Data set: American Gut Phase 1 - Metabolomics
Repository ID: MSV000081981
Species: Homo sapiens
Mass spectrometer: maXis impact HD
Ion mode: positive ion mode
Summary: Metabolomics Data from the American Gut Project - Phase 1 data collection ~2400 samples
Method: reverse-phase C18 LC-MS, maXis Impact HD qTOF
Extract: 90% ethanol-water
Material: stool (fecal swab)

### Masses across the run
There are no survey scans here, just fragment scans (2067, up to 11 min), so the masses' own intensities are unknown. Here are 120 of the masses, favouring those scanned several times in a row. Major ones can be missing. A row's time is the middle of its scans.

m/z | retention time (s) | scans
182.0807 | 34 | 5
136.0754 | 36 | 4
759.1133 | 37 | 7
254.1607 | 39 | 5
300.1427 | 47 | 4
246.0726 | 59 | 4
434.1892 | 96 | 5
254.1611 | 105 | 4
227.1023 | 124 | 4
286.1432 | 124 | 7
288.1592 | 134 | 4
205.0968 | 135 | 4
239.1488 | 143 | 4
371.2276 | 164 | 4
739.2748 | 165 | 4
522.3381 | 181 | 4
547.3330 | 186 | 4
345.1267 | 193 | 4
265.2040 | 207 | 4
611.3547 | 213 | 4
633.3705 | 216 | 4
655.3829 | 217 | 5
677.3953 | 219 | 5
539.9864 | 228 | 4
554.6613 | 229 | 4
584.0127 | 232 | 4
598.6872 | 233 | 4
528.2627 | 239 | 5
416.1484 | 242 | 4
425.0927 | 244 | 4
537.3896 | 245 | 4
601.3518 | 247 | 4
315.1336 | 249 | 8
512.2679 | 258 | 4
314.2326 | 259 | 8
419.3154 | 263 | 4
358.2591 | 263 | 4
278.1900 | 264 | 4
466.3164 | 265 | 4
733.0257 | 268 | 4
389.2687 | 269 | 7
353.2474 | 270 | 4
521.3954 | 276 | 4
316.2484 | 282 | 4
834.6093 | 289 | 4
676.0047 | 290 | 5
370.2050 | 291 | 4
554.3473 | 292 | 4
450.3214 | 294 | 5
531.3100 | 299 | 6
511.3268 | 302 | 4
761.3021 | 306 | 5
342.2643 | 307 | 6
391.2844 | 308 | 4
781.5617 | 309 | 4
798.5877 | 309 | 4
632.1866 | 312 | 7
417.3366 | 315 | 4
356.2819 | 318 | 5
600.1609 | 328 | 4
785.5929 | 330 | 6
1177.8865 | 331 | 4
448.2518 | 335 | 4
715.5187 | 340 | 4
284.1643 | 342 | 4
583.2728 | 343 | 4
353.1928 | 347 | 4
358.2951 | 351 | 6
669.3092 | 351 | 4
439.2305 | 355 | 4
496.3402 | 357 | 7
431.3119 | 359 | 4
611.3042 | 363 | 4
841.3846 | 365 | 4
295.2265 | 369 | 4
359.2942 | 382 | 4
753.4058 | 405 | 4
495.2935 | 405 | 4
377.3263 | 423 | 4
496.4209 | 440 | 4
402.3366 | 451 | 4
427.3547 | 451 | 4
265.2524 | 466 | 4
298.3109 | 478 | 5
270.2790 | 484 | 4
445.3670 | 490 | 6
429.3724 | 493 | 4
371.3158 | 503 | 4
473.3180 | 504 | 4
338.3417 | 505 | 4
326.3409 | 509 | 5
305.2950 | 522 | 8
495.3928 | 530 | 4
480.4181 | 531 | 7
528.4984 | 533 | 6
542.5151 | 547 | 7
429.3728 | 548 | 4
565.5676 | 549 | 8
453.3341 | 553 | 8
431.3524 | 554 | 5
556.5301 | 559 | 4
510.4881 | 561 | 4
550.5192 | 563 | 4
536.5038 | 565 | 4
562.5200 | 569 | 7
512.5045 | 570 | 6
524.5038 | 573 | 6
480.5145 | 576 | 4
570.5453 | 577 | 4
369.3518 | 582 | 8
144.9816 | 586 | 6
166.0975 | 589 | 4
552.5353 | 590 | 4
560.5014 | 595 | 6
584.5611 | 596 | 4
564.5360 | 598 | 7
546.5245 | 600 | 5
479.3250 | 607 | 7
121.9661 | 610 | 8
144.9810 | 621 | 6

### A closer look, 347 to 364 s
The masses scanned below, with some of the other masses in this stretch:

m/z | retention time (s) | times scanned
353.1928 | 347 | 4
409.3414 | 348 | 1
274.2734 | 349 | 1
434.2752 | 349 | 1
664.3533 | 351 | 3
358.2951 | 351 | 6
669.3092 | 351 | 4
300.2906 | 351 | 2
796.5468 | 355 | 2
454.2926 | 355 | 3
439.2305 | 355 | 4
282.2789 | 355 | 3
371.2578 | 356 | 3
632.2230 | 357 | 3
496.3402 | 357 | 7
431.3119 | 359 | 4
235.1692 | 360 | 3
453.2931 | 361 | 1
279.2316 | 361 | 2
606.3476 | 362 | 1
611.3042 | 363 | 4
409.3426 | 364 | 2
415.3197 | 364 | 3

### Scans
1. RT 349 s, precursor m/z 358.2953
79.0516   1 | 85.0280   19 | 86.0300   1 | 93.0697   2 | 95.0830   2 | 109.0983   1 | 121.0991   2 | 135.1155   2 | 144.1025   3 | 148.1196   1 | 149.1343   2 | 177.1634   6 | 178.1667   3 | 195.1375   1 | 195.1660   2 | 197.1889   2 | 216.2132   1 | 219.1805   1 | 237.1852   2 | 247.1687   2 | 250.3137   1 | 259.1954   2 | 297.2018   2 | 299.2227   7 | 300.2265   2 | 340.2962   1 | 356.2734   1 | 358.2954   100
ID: Best ion formula, uncertain: C20H40NO4+. Estimated probability 0.84. Class: Fatty Acyls.
Assigned peaks: m/z 85.0280 C4H5O2+; m/z 93.0697 C7H9+; m/z 135.1155 C10H15+; m/z 177.1634 C13H21+; m/z 195.1375 C12H19O2+; m/z 197.1889 C13H25O+; m/z 358.2954 C20H40NO4+ (precursor)

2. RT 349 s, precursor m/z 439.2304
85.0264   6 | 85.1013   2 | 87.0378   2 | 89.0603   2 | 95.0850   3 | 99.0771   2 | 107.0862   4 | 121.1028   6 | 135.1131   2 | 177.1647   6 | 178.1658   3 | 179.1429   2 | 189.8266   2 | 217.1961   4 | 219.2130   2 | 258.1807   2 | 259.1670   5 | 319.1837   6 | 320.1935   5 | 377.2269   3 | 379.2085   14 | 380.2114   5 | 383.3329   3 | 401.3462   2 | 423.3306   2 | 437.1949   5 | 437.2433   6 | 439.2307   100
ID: Losses from the precursor: C2H4O2 to 379.2085, C6H12O6 to 259.1670. Low-mass fragments fit 95.0850 C7H11+, 85.1013 C6H13+. Formula: undetermined. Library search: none.

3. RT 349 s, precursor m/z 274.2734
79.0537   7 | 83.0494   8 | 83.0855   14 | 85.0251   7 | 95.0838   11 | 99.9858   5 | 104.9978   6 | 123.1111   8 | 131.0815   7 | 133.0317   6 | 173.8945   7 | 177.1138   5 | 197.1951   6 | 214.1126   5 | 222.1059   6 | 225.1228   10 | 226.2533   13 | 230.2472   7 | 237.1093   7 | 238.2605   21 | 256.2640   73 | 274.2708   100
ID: Formula: undetermined. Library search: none.

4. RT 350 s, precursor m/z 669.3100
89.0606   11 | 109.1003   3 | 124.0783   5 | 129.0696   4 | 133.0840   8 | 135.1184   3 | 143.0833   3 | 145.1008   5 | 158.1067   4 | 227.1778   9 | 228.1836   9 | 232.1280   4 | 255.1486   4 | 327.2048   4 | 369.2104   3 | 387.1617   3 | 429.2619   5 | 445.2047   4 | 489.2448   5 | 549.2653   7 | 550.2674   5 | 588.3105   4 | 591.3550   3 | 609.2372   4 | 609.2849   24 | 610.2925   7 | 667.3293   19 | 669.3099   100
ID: Best ion formula, uncertain: C31H50NaO14+. A better scan would help confirm this.

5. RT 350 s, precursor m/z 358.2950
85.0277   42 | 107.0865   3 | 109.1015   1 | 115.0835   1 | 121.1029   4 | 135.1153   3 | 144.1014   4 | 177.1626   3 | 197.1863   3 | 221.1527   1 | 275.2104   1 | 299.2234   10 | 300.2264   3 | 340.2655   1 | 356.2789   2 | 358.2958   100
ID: Composition C20H40NO4+; not identified further. A better scan would help confirm this. Estimated probability 0.95.
Assigned peaks: m/z 85.0277 C4H5O2+; m/z 135.1153 C10H15+; m/z 144.1014 C7H14NO2+; m/z 177.1626 C13H21+; m/z 358.2958 C20H40NO4+ (precursor)

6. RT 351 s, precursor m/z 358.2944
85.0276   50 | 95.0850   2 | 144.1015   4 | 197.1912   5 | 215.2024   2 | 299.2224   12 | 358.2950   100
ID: Level 3: CAR 13:0 | C20H39NO4 | [M+H]+.
Assigned peaks: m/z 85.0276 C4H5O2+; m/z 95.0850 C7H11+; m/z 144.1015 C7H14NO2+; m/z 358.2950 C20H40NO4+ (precursor)

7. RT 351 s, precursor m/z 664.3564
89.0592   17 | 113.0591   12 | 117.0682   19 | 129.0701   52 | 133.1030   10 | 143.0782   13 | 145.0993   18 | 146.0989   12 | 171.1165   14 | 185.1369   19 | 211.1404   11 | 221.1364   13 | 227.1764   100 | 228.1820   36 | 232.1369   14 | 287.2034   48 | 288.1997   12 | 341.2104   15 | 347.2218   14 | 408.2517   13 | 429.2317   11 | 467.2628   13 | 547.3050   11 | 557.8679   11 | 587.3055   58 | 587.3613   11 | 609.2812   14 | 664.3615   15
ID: Best ion formula, uncertain: C31H54NO14+. This ion alone may not settle the call.

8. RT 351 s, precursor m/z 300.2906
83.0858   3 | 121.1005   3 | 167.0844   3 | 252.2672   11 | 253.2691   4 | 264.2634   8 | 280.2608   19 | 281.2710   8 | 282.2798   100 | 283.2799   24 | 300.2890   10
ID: Composition C18H38NO2+; not identified further. A better scan would help confirm this.

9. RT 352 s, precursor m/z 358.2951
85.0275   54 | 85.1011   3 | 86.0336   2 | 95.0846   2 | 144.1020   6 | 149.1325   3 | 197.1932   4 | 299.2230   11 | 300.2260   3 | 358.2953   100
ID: Composition C20H40NO4+; not identified further. A better scan would help confirm this. Estimated probability 0.95.
Assigned peaks: m/z 85.0275 C4H5O2+; m/z 85.1011 C6H13+; m/z 95.0846 C7H11+; m/z 144.1020 C7H14NO2+; m/z 149.1325 C11H17+; m/z 358.2953 C20H40NO4+ (precursor)

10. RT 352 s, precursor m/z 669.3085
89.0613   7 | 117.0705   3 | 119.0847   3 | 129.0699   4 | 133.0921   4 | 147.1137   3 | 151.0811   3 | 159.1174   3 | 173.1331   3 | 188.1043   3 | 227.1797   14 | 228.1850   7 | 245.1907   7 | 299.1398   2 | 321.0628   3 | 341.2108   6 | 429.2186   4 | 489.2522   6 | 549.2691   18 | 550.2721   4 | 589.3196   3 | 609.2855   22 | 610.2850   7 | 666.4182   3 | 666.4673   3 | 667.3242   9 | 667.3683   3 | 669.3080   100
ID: Best ion formula, uncertain: C31H50NaO14+.

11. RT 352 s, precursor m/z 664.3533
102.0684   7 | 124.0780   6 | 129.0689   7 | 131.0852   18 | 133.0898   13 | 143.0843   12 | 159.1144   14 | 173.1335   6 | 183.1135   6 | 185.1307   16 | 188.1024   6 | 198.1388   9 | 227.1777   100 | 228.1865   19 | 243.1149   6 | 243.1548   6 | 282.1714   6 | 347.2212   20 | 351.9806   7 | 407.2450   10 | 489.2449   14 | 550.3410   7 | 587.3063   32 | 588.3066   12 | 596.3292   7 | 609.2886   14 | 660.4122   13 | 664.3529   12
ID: Best ion formula, uncertain: C31H54NO14+. This ion alone may not settle the call. Estimated probability 0.79.
Assigned peaks: m/z 129.0689 C10H9+; m/z 131.0852 C10H11+; m/z 143.0843 C11H11+; m/z 227.1777 C17H23+; m/z 228.1865 C17H24+•; m/z 347.2212 C21H31O4+; m/z 664.3529 C31H54NO14+ (precursor)

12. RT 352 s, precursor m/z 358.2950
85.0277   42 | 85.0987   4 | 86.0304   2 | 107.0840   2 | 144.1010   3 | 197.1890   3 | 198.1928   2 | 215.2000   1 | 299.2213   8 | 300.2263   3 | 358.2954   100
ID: [M+H]+ of CAR 13:0, C20H39NO4 (rule-based lipid annotation).
Assigned peaks: m/z 85.0277 C4H5O2+; m/z 144.1010 C7H14NO2+; m/z 197.1890 C13H25O+; m/z 299.2213 C17H31O4+ loss of C3H9N; m/z 358.2954 C20H40NO4+ (precursor)

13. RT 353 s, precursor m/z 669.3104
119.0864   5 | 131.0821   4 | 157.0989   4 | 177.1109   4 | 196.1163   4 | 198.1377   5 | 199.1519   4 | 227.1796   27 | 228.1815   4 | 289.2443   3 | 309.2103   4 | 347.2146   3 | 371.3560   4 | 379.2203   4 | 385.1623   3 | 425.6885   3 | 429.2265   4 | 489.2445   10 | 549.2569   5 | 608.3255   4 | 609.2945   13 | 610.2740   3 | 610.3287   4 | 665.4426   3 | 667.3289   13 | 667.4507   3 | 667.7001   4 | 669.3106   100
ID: Best ion formula, uncertain: C31H50NaO14+. A better scan would help confirm this.

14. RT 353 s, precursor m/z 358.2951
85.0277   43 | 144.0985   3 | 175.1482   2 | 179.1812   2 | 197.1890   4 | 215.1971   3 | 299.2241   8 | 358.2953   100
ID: Composition C20H40NO4+; not identified further. A better scan would help confirm this. Estimated probability 0.95.
Assigned peaks: m/z 85.0277 C4H5O2+; m/z 197.1890 C13H25O+; m/z 358.2953 C20H40NO4+ (precursor)

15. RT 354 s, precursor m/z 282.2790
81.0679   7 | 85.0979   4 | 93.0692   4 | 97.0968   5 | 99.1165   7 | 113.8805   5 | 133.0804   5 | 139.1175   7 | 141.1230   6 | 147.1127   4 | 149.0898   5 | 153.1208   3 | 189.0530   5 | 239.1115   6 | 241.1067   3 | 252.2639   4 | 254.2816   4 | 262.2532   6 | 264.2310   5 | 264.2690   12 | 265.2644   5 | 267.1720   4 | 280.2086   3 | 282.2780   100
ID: Composition C18H36NO+; not identified further. Possibly formed in the source.

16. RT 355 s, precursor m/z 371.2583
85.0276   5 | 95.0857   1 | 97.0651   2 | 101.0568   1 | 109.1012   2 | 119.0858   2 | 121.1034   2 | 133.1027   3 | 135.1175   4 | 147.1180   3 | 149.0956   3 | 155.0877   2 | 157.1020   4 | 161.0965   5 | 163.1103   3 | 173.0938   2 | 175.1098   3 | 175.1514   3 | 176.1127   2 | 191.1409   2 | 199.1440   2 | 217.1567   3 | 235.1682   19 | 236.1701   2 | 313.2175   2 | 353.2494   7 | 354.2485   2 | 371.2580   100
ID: Composition C24H35O3+; not identified further. A better scan would help confirm this. Estimated probability 0.97.
Assigned peaks: m/z 85.0276 C4H5O2+; m/z 95.0857 C7H11+; m/z 97.0651 C6H9O+; m/z 109.1012 C8H13+; m/z 119.0858 C9H11+; m/z 149.0956 C10H13O+; m/z 161.0965 C11H13O+; m/z 163.1103 C11H15O+; m/z 235.1682 C15H23O2+; m/z 371.2580 C24H35O3+ (precursor)

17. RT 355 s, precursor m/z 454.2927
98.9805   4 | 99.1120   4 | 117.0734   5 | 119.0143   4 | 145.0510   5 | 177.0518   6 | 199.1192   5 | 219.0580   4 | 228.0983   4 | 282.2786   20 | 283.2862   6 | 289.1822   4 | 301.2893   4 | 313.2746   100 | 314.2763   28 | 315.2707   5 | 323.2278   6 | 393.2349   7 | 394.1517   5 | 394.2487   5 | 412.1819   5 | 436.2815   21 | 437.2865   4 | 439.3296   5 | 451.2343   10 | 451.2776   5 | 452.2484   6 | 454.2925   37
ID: Lipid: LPE 16:0 (C21H44NO7P, [M+H]+).
Assigned peaks: m/z 282.2786 C18H36NO+; m/z 436.2815 C21H43NO6P+ loss of H2O; m/z 454.2925 C21H45NO7P+ (precursor)

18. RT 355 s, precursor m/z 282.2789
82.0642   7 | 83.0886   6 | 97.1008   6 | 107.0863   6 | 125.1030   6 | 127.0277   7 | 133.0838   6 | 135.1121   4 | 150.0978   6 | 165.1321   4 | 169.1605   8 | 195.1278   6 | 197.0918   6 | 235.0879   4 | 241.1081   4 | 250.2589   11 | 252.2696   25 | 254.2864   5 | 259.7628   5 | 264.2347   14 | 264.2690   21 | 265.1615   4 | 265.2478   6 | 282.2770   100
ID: Composition C18H36NO+; not identified further. Possibly formed in the source.

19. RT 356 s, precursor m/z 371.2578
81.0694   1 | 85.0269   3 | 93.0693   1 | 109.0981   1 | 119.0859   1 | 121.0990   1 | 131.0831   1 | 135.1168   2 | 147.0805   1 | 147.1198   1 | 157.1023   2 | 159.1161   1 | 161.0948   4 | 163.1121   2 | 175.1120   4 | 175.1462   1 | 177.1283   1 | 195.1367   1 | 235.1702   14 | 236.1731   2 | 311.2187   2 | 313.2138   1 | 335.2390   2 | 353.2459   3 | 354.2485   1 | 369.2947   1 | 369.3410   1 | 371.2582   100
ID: Composition C24H35O3+; not identified further. A better scan would help confirm this.

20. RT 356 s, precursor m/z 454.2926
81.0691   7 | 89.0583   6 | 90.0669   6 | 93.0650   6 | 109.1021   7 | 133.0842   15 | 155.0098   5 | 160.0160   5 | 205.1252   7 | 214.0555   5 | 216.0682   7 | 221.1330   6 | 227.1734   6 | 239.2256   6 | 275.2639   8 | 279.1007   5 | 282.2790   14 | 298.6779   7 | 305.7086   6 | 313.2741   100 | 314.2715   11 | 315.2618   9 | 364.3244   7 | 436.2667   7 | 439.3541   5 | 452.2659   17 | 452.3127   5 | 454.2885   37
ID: Fragments are those of a lysophosphatidylethanolamine. Mass fits LPE 16:0, C21H44NO7P, as [M+H]+.
Assigned peaks: m/z 81.0691 C6H9+; m/z 155.0098 C3H8O5P+; m/z 160.0160 C5H7NO3P+; m/z 282.2790 C18H36NO+; m/z 454.2885 C21H45NO7P+ (precursor)

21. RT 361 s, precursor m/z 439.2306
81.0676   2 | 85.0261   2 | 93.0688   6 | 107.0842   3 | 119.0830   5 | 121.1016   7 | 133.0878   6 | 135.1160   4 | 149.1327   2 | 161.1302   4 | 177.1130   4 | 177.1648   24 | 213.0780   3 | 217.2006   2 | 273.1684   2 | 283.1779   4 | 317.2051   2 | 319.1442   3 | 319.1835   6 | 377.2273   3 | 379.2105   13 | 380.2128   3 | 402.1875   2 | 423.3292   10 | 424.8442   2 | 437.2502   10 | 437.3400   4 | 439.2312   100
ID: Low-mass fragments fit 135.1160 C10H15+. Formula: undetermined. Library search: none.

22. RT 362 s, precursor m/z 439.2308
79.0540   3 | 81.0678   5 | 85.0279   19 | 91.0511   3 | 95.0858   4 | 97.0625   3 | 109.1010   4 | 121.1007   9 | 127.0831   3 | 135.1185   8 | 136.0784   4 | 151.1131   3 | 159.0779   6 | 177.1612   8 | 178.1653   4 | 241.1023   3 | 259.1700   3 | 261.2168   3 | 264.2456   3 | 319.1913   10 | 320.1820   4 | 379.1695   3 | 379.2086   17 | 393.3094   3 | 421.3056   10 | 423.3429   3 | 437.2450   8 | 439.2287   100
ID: Best ion formula, uncertain: C21H36NaO8+.

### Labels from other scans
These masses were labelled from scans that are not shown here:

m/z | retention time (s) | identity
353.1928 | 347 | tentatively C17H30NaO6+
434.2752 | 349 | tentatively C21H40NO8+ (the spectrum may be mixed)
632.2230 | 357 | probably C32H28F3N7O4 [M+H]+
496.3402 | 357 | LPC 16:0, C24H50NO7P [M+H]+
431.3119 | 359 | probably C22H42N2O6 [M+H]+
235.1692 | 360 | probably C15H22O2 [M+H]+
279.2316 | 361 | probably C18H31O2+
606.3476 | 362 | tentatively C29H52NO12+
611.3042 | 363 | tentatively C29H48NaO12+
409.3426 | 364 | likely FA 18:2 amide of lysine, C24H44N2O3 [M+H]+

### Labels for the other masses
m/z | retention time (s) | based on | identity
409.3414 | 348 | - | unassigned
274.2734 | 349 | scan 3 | unassigned
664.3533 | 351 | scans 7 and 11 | tentatively C31H54NO14+
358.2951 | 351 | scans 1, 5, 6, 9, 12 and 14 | CAR 13:0, C20H39NO4 [M+H]+
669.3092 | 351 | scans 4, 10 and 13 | tentatively C31H50NaO14+
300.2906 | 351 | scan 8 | probably C18H38NO2+
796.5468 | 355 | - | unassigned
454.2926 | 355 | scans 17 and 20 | LPE 16:0, C21H44NO7P [M+H]+
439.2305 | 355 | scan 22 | tentatively C21H36NaO8+
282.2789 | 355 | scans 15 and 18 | probably C18H36NO+
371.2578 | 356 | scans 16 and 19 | probably C24H35O3+
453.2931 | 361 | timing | probably [M+Na]+ of the molecule that gives 431.3119 (C22H42N2O6)
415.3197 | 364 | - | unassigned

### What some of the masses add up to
- At 359 s, 2 masses probably come from one molecule, C22H42N2O6: 431.3119 [M+H]+ and 453.2931 [M+Na]+.